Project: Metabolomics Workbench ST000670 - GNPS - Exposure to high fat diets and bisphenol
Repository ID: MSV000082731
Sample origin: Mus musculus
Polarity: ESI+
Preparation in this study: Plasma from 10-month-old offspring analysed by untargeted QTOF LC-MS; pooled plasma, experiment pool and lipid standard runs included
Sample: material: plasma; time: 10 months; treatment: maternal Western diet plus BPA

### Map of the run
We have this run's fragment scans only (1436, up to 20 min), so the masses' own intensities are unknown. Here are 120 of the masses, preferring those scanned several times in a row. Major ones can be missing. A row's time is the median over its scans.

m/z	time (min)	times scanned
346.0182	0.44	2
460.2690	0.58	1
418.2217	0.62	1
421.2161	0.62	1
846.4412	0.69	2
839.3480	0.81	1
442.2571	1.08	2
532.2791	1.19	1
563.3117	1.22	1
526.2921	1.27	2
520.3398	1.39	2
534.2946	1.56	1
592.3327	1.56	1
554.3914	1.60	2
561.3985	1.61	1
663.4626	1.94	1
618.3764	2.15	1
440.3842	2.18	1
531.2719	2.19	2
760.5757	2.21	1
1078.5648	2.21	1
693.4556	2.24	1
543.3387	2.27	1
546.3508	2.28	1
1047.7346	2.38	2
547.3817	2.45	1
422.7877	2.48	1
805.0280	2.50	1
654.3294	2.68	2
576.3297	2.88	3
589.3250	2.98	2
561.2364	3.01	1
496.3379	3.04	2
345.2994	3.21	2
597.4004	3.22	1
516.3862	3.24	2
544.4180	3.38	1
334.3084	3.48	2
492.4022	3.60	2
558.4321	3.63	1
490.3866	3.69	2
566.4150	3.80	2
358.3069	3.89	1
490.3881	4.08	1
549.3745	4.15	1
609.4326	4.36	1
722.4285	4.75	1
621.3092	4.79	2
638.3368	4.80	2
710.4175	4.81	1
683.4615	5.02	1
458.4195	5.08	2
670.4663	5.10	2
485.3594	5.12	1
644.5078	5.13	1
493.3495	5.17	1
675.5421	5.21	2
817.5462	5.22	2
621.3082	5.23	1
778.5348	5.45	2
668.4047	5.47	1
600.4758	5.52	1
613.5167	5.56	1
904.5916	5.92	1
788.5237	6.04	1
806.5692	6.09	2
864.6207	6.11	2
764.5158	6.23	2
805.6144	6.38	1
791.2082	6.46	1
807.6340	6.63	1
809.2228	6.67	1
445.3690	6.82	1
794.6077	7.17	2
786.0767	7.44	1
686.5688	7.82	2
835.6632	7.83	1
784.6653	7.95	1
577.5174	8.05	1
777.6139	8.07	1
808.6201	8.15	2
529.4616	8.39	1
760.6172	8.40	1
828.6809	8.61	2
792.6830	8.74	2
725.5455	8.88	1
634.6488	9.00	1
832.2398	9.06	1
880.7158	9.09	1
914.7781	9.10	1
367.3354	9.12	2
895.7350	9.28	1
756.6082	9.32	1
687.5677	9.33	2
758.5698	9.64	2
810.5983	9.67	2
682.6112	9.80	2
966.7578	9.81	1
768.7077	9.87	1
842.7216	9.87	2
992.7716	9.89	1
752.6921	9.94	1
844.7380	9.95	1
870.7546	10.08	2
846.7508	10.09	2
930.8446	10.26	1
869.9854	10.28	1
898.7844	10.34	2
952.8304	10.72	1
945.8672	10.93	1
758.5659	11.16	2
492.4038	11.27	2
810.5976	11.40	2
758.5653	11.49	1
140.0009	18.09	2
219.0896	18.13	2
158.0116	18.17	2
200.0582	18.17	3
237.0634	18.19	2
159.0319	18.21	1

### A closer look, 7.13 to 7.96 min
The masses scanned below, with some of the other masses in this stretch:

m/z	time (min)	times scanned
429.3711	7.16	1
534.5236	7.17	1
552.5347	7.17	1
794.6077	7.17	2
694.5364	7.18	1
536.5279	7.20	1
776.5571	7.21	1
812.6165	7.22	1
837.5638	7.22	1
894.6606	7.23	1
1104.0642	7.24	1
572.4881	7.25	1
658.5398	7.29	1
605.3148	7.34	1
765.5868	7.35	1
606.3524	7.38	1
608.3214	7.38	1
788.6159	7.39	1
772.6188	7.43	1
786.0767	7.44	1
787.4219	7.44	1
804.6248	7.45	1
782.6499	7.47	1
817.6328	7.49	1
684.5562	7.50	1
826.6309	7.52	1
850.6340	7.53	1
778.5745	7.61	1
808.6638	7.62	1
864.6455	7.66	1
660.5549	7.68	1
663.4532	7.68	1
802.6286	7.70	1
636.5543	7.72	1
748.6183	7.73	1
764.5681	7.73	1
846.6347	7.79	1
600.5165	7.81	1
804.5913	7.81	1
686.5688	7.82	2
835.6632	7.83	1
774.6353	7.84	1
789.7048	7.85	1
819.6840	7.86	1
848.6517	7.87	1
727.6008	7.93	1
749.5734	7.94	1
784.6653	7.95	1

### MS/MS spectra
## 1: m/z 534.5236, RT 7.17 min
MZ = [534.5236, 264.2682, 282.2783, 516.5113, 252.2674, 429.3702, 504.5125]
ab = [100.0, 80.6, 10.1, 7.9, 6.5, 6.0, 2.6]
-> The ion is C35H68NO2+. (p = 1.00). Class: Sphingolipids.
Annotated peaks: 252.2674 C17H34N+; 264.2682 C18H34N+; 282.2783 C18H36NO+; 516.5113 C35H66NO+ (H2O lost); 534.5236 C35H68NO2+ (precursor)

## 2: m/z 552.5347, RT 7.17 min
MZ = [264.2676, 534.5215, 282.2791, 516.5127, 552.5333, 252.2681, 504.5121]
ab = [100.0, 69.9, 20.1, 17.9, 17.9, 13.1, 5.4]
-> ceramide; Cer 18:1;O2/17:0; C35H69NO3; [M+H]+. Double-bond positions are not determined.
Annotated peaks: 252.2681 C17H34N+; 264.2676 C18H34N+; 282.2791 C18H36NO+; 504.5121 C34H66NO+ (CH4O2 lost); 516.5127 C35H66NO+ (2 H2O lost); 534.5215 C35H68NO2+ (H2O lost); 552.5333 C35H70NO3+ (precursor)

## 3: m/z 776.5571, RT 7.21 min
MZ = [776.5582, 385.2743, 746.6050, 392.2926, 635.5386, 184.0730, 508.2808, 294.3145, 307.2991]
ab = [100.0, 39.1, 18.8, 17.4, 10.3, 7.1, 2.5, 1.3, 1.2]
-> The ion is C45H79NO7P+. (p = 1.00). Class: Glycerophospholipids.
Annotated peaks: 184.0730 C5H15NO4P+; 385.2743 C25H37O3+; 508.2808 C27H43NO6P+; 635.5386 C43H71O3+; 776.5582 C45H79NO7P+ (precursor)

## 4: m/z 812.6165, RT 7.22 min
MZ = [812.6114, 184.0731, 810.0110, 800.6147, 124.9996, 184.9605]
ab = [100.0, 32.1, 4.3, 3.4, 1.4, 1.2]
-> Lipid: PC 38:3 (C46H86NO8P, [M+H]+).
Annotated peaks: 124.9996 C2H6O4P+; 184.0731 C5H15NO4P+; 812.6114 C46H87NO8P+ (precursor)

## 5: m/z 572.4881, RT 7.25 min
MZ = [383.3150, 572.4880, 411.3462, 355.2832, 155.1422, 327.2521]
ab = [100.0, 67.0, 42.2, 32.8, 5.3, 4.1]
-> triacylglycerol; TG 30:0; C33H62O6; [M+NH4]+.
Annotated peaks: 155.1422 C10H19O+; 327.2521 C19H35O4+; 355.2832 C21H39O4+; 383.3150 C23H43O4+; 411.3462 C25H47O4+; 572.4880 C33H66NO6+ (precursor)

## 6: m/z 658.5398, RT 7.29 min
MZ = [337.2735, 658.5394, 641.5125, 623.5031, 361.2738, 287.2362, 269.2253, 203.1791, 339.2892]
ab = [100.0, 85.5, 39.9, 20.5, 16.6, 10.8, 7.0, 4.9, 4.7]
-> DG 18:2_20:4, C41H68O5, [M+NH4]+; diacylglycerol by its class-specific fragments.
Annotated peaks: 203.1791 C15H23+; 269.2253 C20H29+; 287.2362 C20H31O+; 337.2735 C21H37O3+; 339.2892 C21H39O3+; 361.2738 C23H37O3+; 623.5031 C41H67O4+ (H2O + NH3 lost); 641.5125 C41H69O5+ (NH3 lost); 658.5394 C41H72NO5+ (precursor)

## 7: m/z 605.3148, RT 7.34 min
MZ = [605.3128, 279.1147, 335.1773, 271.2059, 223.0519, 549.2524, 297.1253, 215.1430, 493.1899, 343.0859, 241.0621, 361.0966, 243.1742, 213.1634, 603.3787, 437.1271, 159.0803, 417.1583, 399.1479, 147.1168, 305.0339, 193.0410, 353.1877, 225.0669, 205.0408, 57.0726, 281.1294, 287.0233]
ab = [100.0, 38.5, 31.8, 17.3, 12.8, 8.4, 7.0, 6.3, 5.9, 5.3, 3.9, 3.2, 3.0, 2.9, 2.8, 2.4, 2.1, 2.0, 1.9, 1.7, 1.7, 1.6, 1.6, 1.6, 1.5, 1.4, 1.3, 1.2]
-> [M+H]+ of C33H50O6P2. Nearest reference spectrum Bis (2,4-di-tert-butylphenyl) pentaerythritol diphosphite, CC(C)(C)c1ccc(OP2OCC3(CO2)COP(Oc2ccc(C(C)(C)C)cc2C(C)(C)C)OC3)c(C(C)(C)C)c1; the fit is partial, so an isomer is as likely.
Annotated peaks: 159.0803 C11H11O+; 213.1634 C16H21+; 215.1430 C15H19O+; 223.0519 C11H12O3P+; 243.1742 C17H23O+; 271.2059 C19H27O+; 279.1147 C15H20O3P+; 335.1773 C19H28O3P+; 605.3128 C33H51O6P2+ (precursor)

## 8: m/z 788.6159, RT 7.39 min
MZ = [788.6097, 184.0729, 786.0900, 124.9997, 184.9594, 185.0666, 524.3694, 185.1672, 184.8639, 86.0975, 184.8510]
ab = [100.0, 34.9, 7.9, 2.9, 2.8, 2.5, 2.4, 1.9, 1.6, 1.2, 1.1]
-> Fragments are those of a phosphatidylcholine. Mass fits PC 36:1, C44H86NO8P, as [M+H]+.
Annotated peaks: 124.9997 C2H6O4P+; 184.0729 C5H15NO4P+; 524.3694 C26H55NO7P+; 788.6097 C44H87NO8P+ (precursor)

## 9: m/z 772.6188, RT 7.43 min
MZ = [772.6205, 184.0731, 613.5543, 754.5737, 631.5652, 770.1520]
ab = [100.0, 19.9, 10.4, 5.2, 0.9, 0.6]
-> ether phosphatidylcholine; PC O-36:2; C44H86NO7P; [M+H]+. Sum composition; the individual chains are not resolved.
Annotated peaks: 184.0731 C5H15NO4P+; 613.5543 C41H73O3+; 631.5652 C41H75O4+; 772.6205 C44H87NO7P+ (precursor)

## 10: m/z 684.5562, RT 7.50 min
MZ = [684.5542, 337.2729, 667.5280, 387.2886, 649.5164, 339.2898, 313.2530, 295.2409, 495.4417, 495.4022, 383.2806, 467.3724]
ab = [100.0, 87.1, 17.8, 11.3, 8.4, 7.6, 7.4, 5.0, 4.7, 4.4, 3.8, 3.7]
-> Level 3: DG 18:2_22:5 | C43H70O5 | [M+NH4]+.
Annotated peaks: 295.2409 C22H31+; 313.2530 C22H33O+; 337.2729 C21H37O3+; 339.2898 C21H39O3+; 387.2886 C25H39O3+; 467.3724 C28H51O5+; 495.4022 C30H55O5+; 495.4417 C31H59O4+; 649.5164 C43H69O4+ (H2O + NH3 lost); 667.5280 C43H71O5+ (NH3 lost); 684.5542 C43H74NO5+ (precursor)

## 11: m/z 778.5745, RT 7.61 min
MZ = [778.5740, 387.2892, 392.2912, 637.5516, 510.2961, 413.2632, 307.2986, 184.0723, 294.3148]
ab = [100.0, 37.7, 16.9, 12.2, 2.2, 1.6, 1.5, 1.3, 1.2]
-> The ion is C45H81NO7P+. (p = 1.00). Class: Glycerophospholipids.
Annotated peaks: 387.2892 C25H39O3+; 392.2912 C20H43NO4P+; 510.2961 C27H45NO6P+; 778.5740 C45H81NO7P+ (precursor)

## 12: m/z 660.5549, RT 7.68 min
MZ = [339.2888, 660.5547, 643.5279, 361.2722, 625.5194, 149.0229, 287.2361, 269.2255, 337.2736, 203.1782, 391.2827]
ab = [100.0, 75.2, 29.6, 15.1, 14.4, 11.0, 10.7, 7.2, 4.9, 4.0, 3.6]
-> The fragments point to diacylglycerol: DG 18:1_20:4, C41H70O5, [M+NH4]+. Double-bond positions are not determined.
Annotated peaks: 149.0229 C8H5O3+; 203.1782 C15H23+; 269.2255 C20H29+; 287.2361 C20H31O+; 337.2736 C21H37O3+; 339.2888 C21H39O3+; 361.2722 C23H37O3+; 625.5194 C41H69O4+ (H2O + NH3 lost); 643.5279 C41H71O5+ (NH3 lost); 660.5547 C41H74NO5+ (precursor)

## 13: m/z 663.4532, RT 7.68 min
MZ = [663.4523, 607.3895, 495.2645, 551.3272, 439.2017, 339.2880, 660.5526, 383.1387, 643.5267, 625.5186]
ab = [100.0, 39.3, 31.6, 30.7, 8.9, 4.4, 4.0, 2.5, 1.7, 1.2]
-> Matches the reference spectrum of Tris(2,4-di-tert-butylphenyl)phosphate. Formula C42H63O4P, ion [M+H]+, structure CC(C)(C)c1ccc(OP(=O)(Oc2ccc(C(C)(C)C)cc2C(C)(C)C)Oc2ccc(C(C)(C)C)cc2C(C)(C)C)c(C(C)(C)C)c1. Stereochemistry is not determined. Belongs to Organic acids and derivatives > Organic phosphoric acids and derivatives.
Annotated peaks: 383.1387 C22H24O4P+; 439.2017 C26H32O4P+; 495.2645 C30H40O4P+; 551.3272 C34H48O4P+; 607.3895 C38H56O4P+ (C4H8 lost); 663.4523 C42H64O4P+ (precursor)

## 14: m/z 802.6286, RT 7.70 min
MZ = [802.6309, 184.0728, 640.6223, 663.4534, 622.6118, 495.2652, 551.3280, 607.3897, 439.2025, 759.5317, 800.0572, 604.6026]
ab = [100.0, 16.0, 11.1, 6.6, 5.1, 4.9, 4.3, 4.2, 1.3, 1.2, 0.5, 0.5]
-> phosphatidylcholine; PC 37:1; C45H88NO8P; [M+H]+.
Annotated peaks: 184.0728 C5H15NO4P+; 622.6118 C40H80NO3+; 640.6223 C40H82NO4+; 802.6309 C45H89NO8P+ (precursor)

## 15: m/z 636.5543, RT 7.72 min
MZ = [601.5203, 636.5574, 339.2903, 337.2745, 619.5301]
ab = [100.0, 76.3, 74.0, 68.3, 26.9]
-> Level 3: DG 18:1_18:2 | C39H70O5 | [M+NH4]+. Double-bond positions are not determined.
Annotated peaks: 337.2745 C21H37O3+; 339.2903 C21H39O3+; 601.5203 C39H69O4+ (H2O + NH3 lost); 619.5301 C39H71O5+ (NH3 lost); 636.5574 C39H74NO5+ (precursor)

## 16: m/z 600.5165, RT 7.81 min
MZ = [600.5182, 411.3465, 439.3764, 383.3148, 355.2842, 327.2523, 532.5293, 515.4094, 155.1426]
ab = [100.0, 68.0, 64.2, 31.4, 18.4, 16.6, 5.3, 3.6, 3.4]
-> Lipid: TG 32:0 (C35H66O6, [M+NH4]+).
Annotated peaks: 155.1426 C10H19O+; 327.2523 C19H35O4+; 355.2842 C21H39O4+; 383.3148 C23H43O4+; 411.3465 C25H47O4+; 439.3764 C27H51O4+; 600.5182 C35H70NO6+ (precursor)

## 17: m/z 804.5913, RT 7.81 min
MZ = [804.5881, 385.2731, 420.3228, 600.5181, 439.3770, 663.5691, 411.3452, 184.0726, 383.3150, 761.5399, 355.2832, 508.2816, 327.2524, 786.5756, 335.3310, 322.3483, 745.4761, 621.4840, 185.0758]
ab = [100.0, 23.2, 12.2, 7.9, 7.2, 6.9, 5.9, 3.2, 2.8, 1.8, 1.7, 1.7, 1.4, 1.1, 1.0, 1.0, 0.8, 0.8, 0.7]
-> The ion is C47H83NO7P+. (p = 0.95). Class: Glycerophospholipids.
Annotated peaks: 184.0726 C5H15NO4P+; 327.2524 C19H35O4+; 335.3310 C23H43O+; 355.2832 C21H39O4+; 383.3150 C23H43O4+; 385.2731 C25H37O3+; 411.3452 C25H47O4+; 420.3228 C22H47NO4P+; 439.3770 C27H51O4+; 508.2816 C27H43NO6P+; 663.5691 C45H75O3+; 786.5756 C47H81NO6P+ (H2O lost); 804.5881 C47H83NO7P+ (precursor)

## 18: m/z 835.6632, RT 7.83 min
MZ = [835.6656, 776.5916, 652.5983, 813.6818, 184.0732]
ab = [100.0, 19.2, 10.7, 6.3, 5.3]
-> [M+Na]+ of SM 42:2;O2, C47H93N2O6P. (p = 0.94).
Annotated peaks: 776.5916 C44H84NNaO6P+ (C3H9N lost); 835.6656 C47H93N2NaO6P+ (precursor)

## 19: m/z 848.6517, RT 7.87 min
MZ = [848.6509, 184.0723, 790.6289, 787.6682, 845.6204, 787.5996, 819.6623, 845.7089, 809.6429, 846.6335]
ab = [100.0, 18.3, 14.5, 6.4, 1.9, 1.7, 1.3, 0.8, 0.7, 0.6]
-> Lipid: PC O-42:6 (C50H90NO7P, [M+H]+).
Annotated peaks: 184.0723 C5H15NO4P+; 787.5996 C48H84O6P+ (C2H7NO lost); 848.6509 C50H91NO7P+ (precursor)

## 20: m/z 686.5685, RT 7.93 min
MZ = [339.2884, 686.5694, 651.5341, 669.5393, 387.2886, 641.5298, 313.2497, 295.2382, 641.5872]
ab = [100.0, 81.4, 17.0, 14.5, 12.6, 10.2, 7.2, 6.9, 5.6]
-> diacylglycerol; DG 18:1_22:5; C43H72O5; [M+NH4]+. Double-bond positions are not determined.
Annotated peaks: 339.2884 C21H39O3+; 387.2886 C25H39O3+; 651.5341 C43H71O4+ (H2O + NH3 lost); 686.5694 C43H76NO5+ (precursor)

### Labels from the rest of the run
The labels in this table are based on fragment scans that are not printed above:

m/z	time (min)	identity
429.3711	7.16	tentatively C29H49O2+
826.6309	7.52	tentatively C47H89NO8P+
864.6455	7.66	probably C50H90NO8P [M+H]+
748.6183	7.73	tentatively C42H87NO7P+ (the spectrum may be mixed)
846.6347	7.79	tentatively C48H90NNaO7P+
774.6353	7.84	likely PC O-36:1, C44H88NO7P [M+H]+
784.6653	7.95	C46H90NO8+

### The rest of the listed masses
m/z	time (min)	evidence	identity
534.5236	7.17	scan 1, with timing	probably [M+H-H2O]+ of the molecule that gives 552.5347 (Cer 18:1;O2/17:0)
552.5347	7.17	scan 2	Cer 18:1;O2/17:0, C35H69NO3 [M+H]+
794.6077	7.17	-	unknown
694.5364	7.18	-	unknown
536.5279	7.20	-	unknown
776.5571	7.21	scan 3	C45H79NO7P+
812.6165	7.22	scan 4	PC 38:3, C46H86NO8P [M+H]+
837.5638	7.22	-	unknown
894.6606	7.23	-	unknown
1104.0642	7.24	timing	probably [2M+H]+ of the molecule that gives 552.5347 (Cer 18:1;O2/17:0)
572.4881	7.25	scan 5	TG 30:0, C33H62O6 [M+NH4]+
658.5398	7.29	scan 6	DG 18:2_20:4, C41H68O5 [M+NH4]+
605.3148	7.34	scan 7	tentatively Bis (2,4-di-tert-butylphenyl) pentaerythritol diphosphite or an isomer, C33H50O6P2 [M+H]+, usually a lab contaminant
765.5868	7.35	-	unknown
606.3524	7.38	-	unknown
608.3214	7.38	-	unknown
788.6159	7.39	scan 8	PC 36:1, C44H86NO8P [M+H]+
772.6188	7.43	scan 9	PC O-36:2, C44H86NO7P [M+H]+
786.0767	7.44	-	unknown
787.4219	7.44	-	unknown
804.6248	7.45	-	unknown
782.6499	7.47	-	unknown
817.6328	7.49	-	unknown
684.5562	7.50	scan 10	DG 18:2_22:5, C43H70O5 [M+NH4]+
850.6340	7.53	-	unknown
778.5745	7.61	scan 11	C45H81NO7P+
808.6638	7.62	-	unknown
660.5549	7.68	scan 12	DG 18:1_20:4, C41H70O5 [M+NH4]+
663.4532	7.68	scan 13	putatively Tris(2,4-di-tert-butylphenyl)phosphate, C42H63O4P [M+H]+, usually a lab contaminant
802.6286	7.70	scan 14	PC 37:1, C45H88NO8P [M+H]+
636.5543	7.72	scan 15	DG 18:1_18:2, C39H70O5 [M+NH4]+
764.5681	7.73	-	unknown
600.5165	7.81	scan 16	TG 32:0, C35H66O6 [M+NH4]+
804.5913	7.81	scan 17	C47H83NO7P+
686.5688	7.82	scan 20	DG 18:1_22:5, C43H72O5 [M+NH4]+
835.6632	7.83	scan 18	SM 42:2;O2, C47H93N2O6P [M+Na]+
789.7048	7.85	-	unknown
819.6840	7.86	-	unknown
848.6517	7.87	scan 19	PC O-42:6, C50H90NO7P [M+H]+
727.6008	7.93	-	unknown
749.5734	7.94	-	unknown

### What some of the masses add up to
- At 7.17 min, 3 masses probably come from one molecule, Cer 18:1;O2/17:0 (C35H69NO3): 552.5347 [M+H]+, 534.5236 [M+H-H2O]+ and 1104.0642 [2M+H]+.